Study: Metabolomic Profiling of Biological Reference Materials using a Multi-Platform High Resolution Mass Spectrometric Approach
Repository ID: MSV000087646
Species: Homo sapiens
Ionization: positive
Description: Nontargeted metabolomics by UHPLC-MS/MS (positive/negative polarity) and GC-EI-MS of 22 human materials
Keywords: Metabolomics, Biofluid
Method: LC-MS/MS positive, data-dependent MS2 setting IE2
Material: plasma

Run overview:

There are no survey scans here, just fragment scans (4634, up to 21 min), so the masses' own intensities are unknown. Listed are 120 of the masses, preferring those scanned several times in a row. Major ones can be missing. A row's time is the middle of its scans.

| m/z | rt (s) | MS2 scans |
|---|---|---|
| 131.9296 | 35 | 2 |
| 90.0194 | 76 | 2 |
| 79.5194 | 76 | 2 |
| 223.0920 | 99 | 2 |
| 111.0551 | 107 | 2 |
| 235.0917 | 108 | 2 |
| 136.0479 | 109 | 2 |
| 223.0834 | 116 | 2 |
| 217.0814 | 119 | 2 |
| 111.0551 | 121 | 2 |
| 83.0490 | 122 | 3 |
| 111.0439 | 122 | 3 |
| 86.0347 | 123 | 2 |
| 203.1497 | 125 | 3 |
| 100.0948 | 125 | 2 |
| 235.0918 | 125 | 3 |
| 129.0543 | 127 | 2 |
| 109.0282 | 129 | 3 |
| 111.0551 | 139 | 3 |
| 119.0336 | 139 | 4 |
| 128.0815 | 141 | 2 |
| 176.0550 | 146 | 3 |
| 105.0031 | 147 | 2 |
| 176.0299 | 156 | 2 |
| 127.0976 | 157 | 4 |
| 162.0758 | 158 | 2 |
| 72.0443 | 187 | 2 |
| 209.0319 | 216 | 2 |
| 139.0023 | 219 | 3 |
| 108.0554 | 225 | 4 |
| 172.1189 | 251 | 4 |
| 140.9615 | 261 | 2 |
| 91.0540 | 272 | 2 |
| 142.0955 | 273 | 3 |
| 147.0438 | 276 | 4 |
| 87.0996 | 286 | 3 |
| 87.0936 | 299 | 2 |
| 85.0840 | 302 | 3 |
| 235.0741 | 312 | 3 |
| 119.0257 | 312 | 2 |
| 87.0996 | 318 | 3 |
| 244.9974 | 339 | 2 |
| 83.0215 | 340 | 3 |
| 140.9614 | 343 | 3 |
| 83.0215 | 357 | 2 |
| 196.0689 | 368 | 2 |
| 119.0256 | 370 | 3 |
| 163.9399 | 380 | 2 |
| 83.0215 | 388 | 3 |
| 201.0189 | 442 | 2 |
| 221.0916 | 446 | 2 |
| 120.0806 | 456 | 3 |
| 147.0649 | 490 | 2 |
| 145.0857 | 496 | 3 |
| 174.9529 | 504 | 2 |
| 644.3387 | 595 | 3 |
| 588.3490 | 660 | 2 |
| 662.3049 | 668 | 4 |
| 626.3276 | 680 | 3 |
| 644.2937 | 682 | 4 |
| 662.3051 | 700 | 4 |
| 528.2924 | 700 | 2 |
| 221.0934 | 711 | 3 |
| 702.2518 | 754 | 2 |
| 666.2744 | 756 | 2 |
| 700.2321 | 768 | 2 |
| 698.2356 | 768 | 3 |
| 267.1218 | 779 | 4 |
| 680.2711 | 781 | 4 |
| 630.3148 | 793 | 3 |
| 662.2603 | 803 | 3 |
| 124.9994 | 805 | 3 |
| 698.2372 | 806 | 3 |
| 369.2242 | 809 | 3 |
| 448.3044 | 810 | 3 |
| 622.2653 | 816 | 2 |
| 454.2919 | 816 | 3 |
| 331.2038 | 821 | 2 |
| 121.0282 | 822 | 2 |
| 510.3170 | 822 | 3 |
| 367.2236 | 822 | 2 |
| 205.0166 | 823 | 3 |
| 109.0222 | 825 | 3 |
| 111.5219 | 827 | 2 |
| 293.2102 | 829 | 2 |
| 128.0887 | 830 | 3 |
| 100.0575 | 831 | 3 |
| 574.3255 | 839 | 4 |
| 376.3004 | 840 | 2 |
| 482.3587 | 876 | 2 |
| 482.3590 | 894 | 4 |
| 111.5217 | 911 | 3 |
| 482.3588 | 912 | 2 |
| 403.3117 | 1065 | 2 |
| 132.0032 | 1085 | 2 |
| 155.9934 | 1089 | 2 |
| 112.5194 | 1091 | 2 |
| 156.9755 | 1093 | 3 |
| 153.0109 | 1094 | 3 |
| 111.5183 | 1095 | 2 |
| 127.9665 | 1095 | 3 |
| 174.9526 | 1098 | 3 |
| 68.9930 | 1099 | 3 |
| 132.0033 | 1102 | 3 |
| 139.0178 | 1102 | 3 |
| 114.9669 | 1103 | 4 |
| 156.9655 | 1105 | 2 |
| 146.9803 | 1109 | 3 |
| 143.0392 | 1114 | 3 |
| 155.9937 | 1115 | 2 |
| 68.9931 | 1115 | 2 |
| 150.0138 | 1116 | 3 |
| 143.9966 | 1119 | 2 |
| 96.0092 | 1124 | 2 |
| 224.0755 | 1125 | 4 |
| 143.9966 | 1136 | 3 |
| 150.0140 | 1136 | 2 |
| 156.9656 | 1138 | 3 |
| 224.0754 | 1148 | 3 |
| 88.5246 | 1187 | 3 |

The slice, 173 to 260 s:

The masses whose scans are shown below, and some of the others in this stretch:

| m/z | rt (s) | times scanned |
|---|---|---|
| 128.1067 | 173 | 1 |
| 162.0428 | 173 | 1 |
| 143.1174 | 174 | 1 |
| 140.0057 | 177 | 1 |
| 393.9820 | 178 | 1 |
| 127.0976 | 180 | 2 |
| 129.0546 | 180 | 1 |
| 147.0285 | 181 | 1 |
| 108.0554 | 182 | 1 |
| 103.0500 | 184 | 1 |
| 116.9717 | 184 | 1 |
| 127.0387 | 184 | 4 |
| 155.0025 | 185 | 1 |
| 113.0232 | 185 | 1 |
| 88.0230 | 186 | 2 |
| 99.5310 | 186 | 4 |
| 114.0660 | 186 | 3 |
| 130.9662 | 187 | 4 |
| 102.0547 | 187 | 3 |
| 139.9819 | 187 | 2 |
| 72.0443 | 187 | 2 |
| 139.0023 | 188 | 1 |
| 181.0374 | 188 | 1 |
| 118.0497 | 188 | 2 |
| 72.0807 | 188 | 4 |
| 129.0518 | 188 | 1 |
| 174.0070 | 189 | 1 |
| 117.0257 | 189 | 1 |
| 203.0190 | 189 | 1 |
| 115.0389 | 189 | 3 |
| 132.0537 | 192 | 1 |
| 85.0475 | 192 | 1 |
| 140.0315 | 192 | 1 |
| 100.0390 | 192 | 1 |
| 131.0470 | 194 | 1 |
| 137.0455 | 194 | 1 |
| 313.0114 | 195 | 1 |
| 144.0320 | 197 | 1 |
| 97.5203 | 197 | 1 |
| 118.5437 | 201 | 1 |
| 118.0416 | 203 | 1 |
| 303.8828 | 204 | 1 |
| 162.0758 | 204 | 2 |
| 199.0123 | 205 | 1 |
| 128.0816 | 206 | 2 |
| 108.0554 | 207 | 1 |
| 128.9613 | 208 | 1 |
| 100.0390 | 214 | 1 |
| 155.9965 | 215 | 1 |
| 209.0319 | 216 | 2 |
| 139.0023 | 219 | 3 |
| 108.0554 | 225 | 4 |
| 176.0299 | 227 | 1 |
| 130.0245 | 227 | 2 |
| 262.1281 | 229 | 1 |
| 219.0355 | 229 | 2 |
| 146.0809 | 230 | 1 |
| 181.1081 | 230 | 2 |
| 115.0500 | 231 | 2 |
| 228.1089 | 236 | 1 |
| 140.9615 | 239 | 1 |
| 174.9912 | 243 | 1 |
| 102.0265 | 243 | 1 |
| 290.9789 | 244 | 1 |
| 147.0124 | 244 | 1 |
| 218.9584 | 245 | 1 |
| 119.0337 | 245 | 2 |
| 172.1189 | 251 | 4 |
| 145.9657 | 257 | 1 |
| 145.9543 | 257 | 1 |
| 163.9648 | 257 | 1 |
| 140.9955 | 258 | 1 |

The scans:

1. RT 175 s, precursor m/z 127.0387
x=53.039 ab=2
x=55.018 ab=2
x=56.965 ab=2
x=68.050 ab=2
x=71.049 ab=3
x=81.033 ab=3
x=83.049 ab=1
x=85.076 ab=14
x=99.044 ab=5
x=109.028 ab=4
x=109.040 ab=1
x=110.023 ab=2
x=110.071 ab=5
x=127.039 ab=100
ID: The ion is C6H7O3+.

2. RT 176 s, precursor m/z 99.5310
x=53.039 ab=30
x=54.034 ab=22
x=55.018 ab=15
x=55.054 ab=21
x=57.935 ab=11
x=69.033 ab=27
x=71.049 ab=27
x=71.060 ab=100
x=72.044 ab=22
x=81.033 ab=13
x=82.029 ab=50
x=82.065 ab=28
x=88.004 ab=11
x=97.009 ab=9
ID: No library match. No formula scored well.

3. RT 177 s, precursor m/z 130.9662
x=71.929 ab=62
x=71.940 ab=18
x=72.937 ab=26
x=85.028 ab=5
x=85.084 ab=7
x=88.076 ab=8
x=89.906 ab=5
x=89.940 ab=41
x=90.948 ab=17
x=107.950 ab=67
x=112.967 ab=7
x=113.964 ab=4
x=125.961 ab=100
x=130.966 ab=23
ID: Likely inorganic or metal-containing ion. Confidence 0.80.

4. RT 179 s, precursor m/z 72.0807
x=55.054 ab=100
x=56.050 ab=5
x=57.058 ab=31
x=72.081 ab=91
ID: The ion is C4H10N+. Confidence 1.00.
Peak assignments: 55.054 C4H7+ | 56.050 C3H6N+ | 72.081 C4H10N+ precursor

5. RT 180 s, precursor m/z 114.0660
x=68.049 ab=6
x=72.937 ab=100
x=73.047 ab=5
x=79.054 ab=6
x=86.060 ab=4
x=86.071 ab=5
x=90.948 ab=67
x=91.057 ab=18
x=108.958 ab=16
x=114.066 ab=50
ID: The ion is C4H8N3O+. This scan alone may not settle the call. Some main peaks are unassigned, so the spectrum may be mixed.

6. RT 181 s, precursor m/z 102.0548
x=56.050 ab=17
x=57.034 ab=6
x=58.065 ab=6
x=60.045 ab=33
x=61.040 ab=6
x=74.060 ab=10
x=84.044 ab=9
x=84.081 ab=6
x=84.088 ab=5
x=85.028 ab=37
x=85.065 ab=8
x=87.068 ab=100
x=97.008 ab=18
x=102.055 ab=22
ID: Ion C4H8NO2+, likely [M+H]+ of C4H7NO2; structure open.

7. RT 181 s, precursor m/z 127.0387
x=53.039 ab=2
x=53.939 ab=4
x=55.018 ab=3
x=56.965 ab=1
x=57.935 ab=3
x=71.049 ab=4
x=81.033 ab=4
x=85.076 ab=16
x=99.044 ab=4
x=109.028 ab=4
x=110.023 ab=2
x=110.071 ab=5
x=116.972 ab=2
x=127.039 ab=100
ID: The ion is C6H7O3+.

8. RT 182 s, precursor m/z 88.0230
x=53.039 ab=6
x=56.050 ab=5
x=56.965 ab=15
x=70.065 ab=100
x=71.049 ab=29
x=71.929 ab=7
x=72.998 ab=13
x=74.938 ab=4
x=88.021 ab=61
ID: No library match. No formula scored well. Fragments with one fitting formula: 56.050 C3H6N+.

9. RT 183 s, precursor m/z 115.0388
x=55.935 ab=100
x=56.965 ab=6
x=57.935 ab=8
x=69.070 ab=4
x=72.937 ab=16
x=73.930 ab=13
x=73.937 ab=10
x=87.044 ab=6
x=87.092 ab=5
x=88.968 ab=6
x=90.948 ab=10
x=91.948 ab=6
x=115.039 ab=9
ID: The ion is C5H7O3+. This scan alone may not settle the call. Some main peaks are unassigned, so the spectrum may be mixed.

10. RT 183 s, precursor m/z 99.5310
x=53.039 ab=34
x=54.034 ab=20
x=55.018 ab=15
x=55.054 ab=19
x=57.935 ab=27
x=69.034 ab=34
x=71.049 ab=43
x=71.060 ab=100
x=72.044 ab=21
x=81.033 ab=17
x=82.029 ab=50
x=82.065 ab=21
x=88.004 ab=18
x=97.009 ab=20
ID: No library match. No formula scored well.

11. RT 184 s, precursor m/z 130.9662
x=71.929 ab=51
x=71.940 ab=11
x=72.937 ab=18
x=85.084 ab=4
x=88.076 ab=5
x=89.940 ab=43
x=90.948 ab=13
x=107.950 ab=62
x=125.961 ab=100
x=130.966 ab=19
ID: Likely inorganic or metal-containing ion. Confidence 0.80.

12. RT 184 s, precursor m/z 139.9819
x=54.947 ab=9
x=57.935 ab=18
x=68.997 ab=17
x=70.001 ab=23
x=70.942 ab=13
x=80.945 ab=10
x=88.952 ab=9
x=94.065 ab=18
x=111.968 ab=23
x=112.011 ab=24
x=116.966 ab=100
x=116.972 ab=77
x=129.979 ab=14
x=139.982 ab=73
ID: Likely inorganic or metal-containing ion. Confidence 0.80.

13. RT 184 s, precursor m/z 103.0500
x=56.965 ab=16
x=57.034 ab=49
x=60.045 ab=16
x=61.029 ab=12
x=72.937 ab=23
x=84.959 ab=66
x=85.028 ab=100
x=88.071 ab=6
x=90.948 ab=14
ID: Ion C3H7N2O2+, likely [M+H]+ of C3H6N2O2; structure open. Some main peaks are unassigned, so the spectrum may be mixed.

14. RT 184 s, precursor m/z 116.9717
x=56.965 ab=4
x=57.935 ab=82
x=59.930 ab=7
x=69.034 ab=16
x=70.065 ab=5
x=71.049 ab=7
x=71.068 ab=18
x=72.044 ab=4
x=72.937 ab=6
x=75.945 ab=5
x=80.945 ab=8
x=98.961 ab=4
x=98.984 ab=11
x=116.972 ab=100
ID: Likely inorganic or metal-containing ion. Confidence 0.80.

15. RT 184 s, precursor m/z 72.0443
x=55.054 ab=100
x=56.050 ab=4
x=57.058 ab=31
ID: Tentative composition C3H6NO+. Some main peaks are unassigned, so the spectrum may be mixed.

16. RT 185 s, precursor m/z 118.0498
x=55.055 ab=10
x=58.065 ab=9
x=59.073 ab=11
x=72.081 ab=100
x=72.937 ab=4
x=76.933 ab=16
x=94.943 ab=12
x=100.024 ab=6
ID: Tentative composition C4H8NO3+.

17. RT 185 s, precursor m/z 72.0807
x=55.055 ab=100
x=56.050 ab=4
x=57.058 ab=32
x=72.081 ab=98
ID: The ion is C4H10N+. Confidence 1.00.
Peak assignments: 55.055 C4H7+ | 56.050 C3H6N+ | 72.081 C4H10N+ precursor

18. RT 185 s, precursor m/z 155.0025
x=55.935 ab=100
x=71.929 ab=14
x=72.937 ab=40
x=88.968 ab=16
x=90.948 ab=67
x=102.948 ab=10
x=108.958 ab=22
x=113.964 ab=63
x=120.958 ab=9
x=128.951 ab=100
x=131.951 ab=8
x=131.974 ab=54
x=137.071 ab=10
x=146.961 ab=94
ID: Likely inorganic or metal-containing ion. Confidence 0.80.

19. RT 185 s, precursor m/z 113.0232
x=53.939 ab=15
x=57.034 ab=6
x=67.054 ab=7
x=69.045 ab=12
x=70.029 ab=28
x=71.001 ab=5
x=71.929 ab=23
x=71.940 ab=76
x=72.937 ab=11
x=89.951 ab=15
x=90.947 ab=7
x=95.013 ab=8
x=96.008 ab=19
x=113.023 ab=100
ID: Ion C5H5O3+, likely [M+H]+ of C5H4O3; structure open.

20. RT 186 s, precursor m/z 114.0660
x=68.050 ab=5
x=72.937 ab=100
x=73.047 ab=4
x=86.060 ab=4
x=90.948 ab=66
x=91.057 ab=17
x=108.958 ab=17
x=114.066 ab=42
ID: The ion is C4H8N3O+. This scan alone may not settle the call. Some main peaks are unassigned, so the spectrum may be mixed.

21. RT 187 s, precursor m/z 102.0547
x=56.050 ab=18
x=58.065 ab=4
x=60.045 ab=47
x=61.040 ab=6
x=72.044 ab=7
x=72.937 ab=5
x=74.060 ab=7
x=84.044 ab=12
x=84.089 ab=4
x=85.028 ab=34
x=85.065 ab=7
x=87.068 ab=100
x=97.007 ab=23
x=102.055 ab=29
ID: Ion C4H8NO2+, likely [M+H]+ of C4H7NO2; structure open.

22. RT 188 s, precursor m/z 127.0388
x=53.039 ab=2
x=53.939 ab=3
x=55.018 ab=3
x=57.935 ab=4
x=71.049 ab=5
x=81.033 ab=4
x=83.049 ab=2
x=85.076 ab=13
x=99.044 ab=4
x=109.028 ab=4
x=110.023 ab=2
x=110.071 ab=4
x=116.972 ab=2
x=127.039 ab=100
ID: The ion is C6H7O3+.

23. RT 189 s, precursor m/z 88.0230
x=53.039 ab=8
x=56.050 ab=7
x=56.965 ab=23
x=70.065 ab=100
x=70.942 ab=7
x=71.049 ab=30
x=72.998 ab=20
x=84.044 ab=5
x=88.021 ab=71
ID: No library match. No formula scored well. Fragments with one fitting formula: 56.050 C3H6N+.

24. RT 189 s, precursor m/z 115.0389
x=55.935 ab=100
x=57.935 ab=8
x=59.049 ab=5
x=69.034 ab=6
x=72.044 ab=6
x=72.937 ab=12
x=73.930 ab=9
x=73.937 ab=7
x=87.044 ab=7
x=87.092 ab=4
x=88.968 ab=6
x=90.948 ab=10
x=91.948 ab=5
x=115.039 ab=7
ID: The ion is C5H7O3+. This scan alone may not settle the call. Some main peaks are unassigned, so the spectrum may be mixed.

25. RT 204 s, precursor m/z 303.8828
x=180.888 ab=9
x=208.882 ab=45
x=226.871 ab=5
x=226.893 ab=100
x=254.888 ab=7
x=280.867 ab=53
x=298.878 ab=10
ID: Likely inorganic or metal-containing ion. Confidence 0.80.

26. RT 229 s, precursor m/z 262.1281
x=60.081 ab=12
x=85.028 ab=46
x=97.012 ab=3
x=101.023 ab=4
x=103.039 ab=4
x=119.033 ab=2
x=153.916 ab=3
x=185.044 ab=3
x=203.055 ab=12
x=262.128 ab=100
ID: C11H19NO6, seen as [M+H]+: CAR 4:1;O2.
Peak assignments: 60.081 C3H10N+ | 85.028 C4H5O2+ | 101.023 C4H5O3+ | 103.039 C4H7O3+ | 185.044 C8H9O5+ | 203.055 C8H11O6+ | 262.128 C11H20NO6+ precursor

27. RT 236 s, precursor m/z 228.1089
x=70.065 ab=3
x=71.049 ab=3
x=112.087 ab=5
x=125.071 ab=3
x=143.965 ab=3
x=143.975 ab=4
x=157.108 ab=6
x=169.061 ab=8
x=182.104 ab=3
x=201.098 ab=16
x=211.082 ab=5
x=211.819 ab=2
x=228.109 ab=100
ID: Tentative composition C8H14N5O3+. Confidence 0.83.
Peak assignments: 70.065 C4H8N+ | 71.049 C4H7O+ | 112.087 C5H10N3+ | 125.071 C6H9N2O+ | 157.108 C6H13N4O+ | 169.061 C7H9N2O3+ | 182.104 C7H12N5O+ | 201.098 C7H13N4O3+ | 211.082 C8H11N4O3+ | 228.109 C8H14N5O3+ precursor

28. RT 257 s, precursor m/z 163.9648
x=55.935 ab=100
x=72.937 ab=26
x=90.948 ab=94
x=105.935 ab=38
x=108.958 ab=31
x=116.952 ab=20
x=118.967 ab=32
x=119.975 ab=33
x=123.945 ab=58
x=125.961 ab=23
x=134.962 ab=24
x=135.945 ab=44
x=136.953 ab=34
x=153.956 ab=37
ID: Likely inorganic or metal-containing ion. Confidence 0.80.

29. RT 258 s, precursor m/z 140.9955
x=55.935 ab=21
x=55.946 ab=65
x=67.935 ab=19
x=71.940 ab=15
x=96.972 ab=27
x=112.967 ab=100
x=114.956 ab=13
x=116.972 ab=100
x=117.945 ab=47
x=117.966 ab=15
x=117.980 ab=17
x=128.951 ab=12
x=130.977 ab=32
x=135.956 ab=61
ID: Likely inorganic or metal-containing ion. Confidence 0.80.

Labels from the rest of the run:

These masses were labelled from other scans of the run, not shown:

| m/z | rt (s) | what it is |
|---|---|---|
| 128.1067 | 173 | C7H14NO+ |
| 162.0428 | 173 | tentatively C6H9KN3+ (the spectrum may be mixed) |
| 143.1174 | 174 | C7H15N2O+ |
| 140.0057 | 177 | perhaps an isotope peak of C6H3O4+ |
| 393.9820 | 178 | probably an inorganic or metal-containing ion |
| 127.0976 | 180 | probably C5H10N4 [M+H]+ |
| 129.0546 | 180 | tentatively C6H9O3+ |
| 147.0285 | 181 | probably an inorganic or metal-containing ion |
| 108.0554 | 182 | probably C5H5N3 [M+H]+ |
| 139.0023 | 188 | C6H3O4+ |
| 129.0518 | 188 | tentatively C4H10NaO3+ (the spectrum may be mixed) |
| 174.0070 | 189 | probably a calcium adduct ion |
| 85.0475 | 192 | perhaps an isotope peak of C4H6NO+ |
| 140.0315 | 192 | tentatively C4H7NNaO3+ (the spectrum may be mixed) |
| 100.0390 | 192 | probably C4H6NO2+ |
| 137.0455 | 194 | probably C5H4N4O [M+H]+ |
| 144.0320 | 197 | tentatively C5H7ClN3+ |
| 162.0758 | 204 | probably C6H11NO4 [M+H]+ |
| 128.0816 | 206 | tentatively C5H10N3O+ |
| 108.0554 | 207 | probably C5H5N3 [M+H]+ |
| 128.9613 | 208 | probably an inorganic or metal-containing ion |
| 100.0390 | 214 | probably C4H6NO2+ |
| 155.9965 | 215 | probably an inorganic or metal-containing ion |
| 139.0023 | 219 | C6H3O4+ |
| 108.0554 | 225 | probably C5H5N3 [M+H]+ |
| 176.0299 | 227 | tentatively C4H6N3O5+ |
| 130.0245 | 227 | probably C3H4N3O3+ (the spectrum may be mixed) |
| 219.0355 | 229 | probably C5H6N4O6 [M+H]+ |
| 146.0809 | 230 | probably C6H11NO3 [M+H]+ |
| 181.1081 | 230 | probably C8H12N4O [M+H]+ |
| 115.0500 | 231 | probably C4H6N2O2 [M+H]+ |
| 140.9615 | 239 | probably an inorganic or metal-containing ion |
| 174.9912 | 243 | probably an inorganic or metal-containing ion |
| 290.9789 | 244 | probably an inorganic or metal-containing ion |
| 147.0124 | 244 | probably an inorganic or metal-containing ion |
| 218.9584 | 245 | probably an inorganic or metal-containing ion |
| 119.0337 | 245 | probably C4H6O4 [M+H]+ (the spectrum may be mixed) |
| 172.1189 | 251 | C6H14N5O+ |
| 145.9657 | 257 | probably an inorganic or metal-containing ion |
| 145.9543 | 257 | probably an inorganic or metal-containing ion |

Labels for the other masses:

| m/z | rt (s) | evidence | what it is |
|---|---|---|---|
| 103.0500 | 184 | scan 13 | probably C3H6N2O2 [M+H]+ (the spectrum may be mixed) |
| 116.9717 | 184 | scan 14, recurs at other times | probably an inorganic or metal-containing ion (perhaps background, or a peak's tail) |
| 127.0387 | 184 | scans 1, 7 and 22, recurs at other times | probably C6H7O3+ (perhaps background, or a peak's tail) |
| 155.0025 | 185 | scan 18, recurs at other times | probably an inorganic or metal-containing ion (perhaps background, or a peak's tail) |
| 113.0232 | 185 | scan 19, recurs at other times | probably C5H4O3 [M+H]+ (perhaps background, or a peak's tail) |
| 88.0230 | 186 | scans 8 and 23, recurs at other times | unknown (perhaps background, or a peak's tail) |
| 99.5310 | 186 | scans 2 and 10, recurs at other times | unknown (perhaps background, or a peak's tail) |
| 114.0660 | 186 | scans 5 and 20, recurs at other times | probably C4H8N3O+ (the spectrum may be mixed) (perhaps background, or a peak's tail) |
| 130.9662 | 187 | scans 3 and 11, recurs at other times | probably an inorganic or metal-containing ion (perhaps background, or a peak's tail) |
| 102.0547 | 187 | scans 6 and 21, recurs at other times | probably C4H7NO2 [M+H]+ (perhaps background, or a peak's tail) |
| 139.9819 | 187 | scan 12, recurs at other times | probably an inorganic or metal-containing ion (perhaps background, or a peak's tail) |
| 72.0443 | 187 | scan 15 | tentatively C3H6NO+ (the spectrum may be mixed) |
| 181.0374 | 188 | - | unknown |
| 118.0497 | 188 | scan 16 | tentatively C4H8NO3+ |
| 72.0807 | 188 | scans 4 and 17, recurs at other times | C4H10N+ (perhaps background, or a peak's tail) |
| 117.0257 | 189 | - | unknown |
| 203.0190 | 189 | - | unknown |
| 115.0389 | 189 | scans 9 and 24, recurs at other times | probably C5H7O3+ (the spectrum may be mixed) (perhaps background, or a peak's tail) |
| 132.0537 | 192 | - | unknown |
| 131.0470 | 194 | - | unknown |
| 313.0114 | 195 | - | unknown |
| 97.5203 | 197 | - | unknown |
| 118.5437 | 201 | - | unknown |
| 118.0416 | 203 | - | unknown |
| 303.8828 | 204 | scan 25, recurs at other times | probably an inorganic or metal-containing ion (perhaps background, or a peak's tail) |
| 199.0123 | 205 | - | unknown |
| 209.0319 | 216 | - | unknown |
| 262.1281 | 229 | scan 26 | putatively CAR 4:1;O2, C11H19NO6 [M+H]+ |
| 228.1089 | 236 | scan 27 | tentatively C8H14N5O3+ |
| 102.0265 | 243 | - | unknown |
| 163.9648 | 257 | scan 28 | probably an inorganic or metal-containing ion |
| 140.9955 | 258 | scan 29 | probably an inorganic or metal-containing ion |